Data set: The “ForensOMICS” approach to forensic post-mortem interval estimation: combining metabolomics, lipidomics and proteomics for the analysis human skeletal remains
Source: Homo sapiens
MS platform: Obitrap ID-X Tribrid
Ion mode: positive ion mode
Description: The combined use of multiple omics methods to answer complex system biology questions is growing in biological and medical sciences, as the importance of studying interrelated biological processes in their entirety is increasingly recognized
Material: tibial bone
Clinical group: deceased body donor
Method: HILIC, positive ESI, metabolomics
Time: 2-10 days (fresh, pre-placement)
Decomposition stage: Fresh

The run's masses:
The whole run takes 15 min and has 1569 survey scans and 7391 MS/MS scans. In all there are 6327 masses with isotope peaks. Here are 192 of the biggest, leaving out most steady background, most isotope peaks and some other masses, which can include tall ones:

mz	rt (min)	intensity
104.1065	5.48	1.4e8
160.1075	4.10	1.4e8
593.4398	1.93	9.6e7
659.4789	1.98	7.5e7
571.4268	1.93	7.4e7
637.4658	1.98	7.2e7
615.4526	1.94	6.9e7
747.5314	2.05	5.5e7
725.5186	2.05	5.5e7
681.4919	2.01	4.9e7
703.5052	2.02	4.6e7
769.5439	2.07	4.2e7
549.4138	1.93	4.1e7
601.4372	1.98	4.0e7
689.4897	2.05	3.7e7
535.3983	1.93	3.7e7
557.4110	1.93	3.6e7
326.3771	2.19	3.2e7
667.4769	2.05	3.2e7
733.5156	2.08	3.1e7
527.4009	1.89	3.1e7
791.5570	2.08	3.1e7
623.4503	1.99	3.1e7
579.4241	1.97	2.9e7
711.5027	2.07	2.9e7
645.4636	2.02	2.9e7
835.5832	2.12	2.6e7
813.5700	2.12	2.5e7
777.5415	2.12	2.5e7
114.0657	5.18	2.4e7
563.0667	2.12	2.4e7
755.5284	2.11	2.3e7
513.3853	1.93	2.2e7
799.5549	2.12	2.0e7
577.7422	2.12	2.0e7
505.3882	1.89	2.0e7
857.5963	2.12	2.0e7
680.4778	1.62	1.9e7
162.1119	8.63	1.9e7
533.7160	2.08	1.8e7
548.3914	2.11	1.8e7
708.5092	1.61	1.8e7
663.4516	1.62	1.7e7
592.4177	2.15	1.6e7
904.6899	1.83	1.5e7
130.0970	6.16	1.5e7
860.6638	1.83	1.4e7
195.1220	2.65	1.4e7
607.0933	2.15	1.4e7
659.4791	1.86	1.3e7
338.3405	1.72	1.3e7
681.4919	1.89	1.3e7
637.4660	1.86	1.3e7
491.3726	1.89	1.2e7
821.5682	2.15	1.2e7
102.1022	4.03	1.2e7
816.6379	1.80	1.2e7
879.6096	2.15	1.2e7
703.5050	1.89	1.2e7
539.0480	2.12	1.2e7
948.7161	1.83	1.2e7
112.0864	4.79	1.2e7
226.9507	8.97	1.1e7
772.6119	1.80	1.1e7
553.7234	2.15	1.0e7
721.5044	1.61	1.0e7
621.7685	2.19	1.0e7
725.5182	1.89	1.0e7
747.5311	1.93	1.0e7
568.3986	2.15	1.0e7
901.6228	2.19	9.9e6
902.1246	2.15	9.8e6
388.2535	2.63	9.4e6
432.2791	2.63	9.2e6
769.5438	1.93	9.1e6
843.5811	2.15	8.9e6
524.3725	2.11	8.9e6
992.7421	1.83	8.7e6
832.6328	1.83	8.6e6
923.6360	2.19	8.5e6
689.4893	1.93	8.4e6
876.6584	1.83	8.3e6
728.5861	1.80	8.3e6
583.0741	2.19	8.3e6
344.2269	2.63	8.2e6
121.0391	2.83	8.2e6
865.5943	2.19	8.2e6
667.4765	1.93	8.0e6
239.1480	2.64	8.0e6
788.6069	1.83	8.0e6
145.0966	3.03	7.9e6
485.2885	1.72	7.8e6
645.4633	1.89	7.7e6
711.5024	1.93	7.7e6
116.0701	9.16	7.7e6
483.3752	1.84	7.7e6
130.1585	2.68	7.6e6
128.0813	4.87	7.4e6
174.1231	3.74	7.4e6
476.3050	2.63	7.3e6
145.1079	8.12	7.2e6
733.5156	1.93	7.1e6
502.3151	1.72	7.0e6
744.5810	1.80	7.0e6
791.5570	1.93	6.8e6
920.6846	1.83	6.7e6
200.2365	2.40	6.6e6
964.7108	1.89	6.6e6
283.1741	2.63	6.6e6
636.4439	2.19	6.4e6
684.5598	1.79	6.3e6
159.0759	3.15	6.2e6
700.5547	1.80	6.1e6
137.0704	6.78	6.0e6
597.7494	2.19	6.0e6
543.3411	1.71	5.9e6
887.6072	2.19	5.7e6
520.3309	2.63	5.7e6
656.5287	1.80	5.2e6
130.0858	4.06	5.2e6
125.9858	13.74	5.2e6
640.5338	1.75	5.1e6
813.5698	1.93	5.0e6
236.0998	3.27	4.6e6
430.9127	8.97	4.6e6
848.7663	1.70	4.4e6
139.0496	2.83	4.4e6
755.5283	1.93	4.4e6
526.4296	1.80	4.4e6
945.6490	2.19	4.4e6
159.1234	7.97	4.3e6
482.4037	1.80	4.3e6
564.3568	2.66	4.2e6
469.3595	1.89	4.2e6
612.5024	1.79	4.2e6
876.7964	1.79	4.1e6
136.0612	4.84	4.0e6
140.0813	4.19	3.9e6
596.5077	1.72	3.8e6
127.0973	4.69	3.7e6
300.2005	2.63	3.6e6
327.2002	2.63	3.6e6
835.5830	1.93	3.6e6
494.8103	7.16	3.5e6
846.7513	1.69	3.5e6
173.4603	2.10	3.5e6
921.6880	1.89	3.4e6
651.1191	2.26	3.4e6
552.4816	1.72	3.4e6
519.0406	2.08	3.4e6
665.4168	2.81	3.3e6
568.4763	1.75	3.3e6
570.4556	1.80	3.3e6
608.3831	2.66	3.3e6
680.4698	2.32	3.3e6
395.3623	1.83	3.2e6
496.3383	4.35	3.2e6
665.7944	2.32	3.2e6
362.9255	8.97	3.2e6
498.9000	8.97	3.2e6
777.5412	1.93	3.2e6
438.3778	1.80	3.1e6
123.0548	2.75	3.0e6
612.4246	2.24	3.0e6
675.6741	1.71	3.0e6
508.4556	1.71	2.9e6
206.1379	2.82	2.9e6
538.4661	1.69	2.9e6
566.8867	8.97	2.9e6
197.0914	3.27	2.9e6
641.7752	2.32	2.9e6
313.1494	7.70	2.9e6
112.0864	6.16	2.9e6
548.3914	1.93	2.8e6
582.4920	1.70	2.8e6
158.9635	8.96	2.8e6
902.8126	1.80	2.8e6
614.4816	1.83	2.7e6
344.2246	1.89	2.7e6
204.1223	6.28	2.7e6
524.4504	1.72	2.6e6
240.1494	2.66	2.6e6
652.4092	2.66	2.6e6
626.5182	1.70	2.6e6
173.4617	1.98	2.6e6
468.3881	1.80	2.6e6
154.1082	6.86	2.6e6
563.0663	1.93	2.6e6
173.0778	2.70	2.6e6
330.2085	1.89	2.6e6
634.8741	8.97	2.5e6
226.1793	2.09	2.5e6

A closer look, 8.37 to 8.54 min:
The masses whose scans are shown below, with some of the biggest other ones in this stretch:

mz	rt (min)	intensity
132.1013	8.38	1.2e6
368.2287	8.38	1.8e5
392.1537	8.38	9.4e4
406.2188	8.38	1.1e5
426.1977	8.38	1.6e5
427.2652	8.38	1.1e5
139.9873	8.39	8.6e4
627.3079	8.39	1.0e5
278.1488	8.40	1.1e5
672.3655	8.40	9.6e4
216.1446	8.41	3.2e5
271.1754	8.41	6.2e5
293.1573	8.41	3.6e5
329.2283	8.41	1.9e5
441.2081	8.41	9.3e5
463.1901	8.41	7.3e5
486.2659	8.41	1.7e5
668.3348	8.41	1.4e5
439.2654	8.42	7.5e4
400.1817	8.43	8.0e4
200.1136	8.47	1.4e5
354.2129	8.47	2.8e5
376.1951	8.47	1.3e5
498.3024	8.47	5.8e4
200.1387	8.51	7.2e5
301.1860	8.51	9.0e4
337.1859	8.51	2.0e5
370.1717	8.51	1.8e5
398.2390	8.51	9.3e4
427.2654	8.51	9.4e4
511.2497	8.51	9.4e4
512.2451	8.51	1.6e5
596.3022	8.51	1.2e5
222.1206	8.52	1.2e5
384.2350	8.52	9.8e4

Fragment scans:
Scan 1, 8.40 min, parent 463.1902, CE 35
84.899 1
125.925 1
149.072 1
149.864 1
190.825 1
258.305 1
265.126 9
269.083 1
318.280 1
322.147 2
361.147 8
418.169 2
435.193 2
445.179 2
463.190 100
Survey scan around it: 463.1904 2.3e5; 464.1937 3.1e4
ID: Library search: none. No confident formula. Mass differences fit H2O to 445.179, CH3NO to 418.169.

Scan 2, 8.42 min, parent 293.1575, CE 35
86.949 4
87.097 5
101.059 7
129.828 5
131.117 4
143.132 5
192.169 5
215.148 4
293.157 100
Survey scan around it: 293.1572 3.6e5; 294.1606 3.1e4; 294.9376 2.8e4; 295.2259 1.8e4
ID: The ion is C12H22N4NaO3+. Another ion of the same compound would help confirm this.

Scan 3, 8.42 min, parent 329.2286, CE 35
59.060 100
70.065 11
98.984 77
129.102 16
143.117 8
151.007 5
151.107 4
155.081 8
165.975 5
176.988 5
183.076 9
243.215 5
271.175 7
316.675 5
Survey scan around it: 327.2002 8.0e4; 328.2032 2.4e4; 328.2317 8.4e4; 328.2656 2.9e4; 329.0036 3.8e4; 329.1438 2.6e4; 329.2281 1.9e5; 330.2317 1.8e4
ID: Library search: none. No confident formula.

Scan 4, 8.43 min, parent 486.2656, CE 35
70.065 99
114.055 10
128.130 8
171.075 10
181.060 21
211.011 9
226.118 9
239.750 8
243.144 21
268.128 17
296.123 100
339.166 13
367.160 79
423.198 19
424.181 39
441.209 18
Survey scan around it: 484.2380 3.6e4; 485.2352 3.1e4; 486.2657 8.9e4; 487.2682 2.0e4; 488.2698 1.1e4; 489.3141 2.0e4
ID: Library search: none. No confident formula.

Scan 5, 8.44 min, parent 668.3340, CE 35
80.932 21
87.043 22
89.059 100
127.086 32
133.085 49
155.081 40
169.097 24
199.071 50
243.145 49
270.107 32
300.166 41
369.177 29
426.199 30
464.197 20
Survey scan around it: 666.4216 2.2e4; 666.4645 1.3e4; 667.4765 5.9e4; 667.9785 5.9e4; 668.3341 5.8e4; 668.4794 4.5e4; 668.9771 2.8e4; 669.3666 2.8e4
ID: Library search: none. No confident formula. The spectrum may be mixed.

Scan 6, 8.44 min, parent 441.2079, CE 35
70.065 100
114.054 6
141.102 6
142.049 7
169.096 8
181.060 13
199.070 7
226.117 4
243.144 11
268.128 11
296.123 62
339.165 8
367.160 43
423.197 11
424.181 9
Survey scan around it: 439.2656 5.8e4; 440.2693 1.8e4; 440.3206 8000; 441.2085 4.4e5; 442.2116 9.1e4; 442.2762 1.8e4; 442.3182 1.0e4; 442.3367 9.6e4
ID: Tentative composition C18H29N6O7+. Another ion of the same compound would help confirm this.
Fragment ions: 70.065 C4H8N+; 114.054 C5H8NO2+; 141.102 C7H13N2O+; 142.049 C6H8NO3+; 169.096 C8H13N2O2+; 181.060 C8H9N2O3+; 199.070 C8H11N2O4+; 226.117 C10H16N3O3+; 243.144 C10H19N4O3+; 268.128 C12H18N3O4+; 296.123 C13H18N3O5+; 339.165 C15H23N4O5+; 423.197 C18H27N6O6+; 424.181 C18H26N5O7+

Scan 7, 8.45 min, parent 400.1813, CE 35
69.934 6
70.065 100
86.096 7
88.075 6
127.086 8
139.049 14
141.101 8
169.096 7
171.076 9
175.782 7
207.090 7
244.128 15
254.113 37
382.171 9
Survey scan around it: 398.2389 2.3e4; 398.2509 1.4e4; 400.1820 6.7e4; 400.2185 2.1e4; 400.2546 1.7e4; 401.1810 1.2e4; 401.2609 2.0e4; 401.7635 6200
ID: C16H26N5O7+; most likely C16H25N5O7 as [M+H]+. No structure assigned.
Fragment ions: 70.065 C4H8N+; 86.096 C5H12N+; 88.075 C4H10NO+; 127.086 C6H11N2O+; 139.049 C6H7N2O2+; 141.101 C7H13N2O+; 169.096 C8H13N2O2+; 171.076 C7H11N2O3+; 207.090 C14H11N2+; 244.128 C10H18N3O4+; 254.113 C11H16N3O4+; 382.171 C16H24N5O6+

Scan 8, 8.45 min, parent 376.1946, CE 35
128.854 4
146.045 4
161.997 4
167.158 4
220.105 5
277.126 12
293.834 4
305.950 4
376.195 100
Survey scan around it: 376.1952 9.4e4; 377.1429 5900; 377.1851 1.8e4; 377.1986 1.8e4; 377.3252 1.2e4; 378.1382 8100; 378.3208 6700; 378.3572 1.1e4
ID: C16H27N5NaO4+; most likely C16H27N5O4 as [M+Na]+. No structure assigned. Another ion of the same compound would help confirm this.
Fragment ions: 146.045 C6H4N5+; 220.105 C9H15N3NaO2+; 277.126 C11H18N4NaO3+; 376.195 C16H27N5NaO4+ precursor

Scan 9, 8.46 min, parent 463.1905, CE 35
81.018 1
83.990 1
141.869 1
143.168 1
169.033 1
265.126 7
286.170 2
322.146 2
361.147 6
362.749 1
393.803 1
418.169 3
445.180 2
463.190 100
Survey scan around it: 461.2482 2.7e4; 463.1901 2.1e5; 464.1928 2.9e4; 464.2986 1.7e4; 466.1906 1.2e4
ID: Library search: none. No confident formula. Mass differences fit H2O to 445.180, CH3NO to 418.169.

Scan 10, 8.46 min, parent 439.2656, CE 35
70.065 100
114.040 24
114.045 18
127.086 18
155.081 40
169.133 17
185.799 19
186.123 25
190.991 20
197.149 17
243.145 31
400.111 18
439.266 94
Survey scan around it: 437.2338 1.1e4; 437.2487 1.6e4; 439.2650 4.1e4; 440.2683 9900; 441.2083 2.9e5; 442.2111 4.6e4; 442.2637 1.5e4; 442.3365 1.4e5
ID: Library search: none. No confident formula.

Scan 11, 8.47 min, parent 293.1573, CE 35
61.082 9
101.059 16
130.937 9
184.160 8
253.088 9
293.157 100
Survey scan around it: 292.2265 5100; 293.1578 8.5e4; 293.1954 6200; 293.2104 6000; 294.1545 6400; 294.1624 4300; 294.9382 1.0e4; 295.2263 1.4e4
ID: The ion is C12H22N4NaO3+. Another ion of the same compound would help confirm this.

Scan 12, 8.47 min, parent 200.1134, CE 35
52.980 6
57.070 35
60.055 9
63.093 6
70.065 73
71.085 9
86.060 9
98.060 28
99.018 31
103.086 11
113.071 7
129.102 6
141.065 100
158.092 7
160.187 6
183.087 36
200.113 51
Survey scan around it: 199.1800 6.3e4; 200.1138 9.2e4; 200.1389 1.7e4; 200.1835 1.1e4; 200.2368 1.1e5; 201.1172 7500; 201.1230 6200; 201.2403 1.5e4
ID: C7H14N5O2+; most likely C7H13N5O2 as [M+H]+. No structure assigned. The spectrum may be mixed.
Ranked candidates for C7H13N5O2 [M+H]+: 2-[3-(2,5-dioxoimidazolidin-4-yl)propyl]guanidine, NC(N)=NCCCC1NC(=O)NC1=O 0.30; none of these 0.70
Fragment ions: 57.070 C4H9+; 70.065 C4H8N+; 86.060 C4H8NO+; 98.060 C5H8NO+; 99.018 C3H3N2O2+; 103.086 C4H11N2O+; 113.071 C5H9N2O+; 129.102 C6H13N2O+; 141.065 C6H9N2O2+; 158.092 C6H12N3O2+; 183.087 C7H11N4O2+; 200.113 C7H14N5O2+ precursor

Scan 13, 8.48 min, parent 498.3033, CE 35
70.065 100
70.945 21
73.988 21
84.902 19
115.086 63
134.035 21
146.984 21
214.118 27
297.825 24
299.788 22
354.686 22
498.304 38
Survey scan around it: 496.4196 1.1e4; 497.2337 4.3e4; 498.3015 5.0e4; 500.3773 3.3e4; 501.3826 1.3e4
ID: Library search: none. No confident formula.

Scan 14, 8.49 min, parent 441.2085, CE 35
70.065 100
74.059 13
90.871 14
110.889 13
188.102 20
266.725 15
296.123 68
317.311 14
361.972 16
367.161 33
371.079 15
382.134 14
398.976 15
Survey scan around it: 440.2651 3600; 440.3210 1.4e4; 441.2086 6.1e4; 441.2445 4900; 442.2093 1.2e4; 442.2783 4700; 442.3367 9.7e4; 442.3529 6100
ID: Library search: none. Tentative formulas, best first: C16H34N4O8P+, score 0.12. Mass differences fit C3H9N to 382.134.

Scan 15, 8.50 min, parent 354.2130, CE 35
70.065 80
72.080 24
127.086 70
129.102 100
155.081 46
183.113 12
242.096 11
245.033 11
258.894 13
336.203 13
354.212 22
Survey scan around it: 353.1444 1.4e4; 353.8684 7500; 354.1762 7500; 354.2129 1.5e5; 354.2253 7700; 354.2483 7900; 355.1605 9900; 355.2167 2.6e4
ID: Appears at about the same time as scan 8, and the two masses fit one molecule, C16H27N5O4, as [M+Na]+ there and [M+H]+ here. So this ion is probably C16H28N5O4+.
Fragment ions: 70.065 C4H8N+; 72.080 C4H10N+; 127.086 C6H11N2O+; 129.102 C6H13N2O+; 155.081 C7H11N2O2+; 183.113 C9H15N2O2+; 354.212 C16H28N5O4+ precursor

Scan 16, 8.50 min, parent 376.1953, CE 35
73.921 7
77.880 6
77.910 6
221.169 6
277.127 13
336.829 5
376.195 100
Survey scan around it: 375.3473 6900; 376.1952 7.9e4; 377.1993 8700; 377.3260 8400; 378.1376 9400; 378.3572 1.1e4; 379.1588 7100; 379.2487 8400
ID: Tentative composition C16H27N5NaO4+. Another ion of the same compound would help confirm this.

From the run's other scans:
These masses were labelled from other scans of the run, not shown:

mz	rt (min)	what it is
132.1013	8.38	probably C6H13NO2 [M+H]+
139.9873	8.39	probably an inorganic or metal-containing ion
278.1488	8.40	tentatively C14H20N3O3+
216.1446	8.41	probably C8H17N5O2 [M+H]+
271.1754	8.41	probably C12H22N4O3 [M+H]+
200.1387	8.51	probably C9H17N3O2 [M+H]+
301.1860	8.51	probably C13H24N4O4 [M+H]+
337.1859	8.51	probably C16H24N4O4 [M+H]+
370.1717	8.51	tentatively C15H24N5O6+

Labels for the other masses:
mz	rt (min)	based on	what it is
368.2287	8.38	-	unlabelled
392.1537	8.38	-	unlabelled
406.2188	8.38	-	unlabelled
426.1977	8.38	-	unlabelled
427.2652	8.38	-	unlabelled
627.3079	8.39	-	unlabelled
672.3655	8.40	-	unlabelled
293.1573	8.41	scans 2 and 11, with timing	probably [M+Na]+ of the molecule that gives 271.1754 (C12H22N4O3)
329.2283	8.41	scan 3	unlabelled
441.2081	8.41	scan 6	tentatively C18H29N6O7+
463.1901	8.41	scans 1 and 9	unlabelled
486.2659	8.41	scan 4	unlabelled
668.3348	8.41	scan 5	unlabelled
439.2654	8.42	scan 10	unlabelled
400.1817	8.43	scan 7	probably C16H25N5O7 [M+H]+
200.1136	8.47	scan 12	probably C7H13N5O2 [M+H]+ (the spectrum may be mixed)
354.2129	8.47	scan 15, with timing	probably [M+H]+ of the molecule that gives 376.1951 (C16H27N5O4)
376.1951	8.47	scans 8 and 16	probably C16H27N5O4 [M+Na]+
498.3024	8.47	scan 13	unlabelled
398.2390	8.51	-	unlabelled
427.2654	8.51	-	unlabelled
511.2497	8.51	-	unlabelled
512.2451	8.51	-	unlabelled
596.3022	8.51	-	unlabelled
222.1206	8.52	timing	probably [M+Na]+ of the molecule that gives 200.1387 (C9H17N3O2)
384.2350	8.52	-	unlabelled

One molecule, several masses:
- At 8.41 min, 2 masses probably come from one molecule, C12H22N4O3: 271.1754 [M+H]+ and 293.1573 [M+Na]+.
- At 8.47 min, 2 masses probably come from one molecule, C16H27N5O4: 376.1951 [M+Na]+ and 354.2129 [M+H]+.
- At 8.51 min, 2 masses probably come from one molecule, C9H17N3O2: 200.1387 [M+H]+ and 222.1206 [M+Na]+.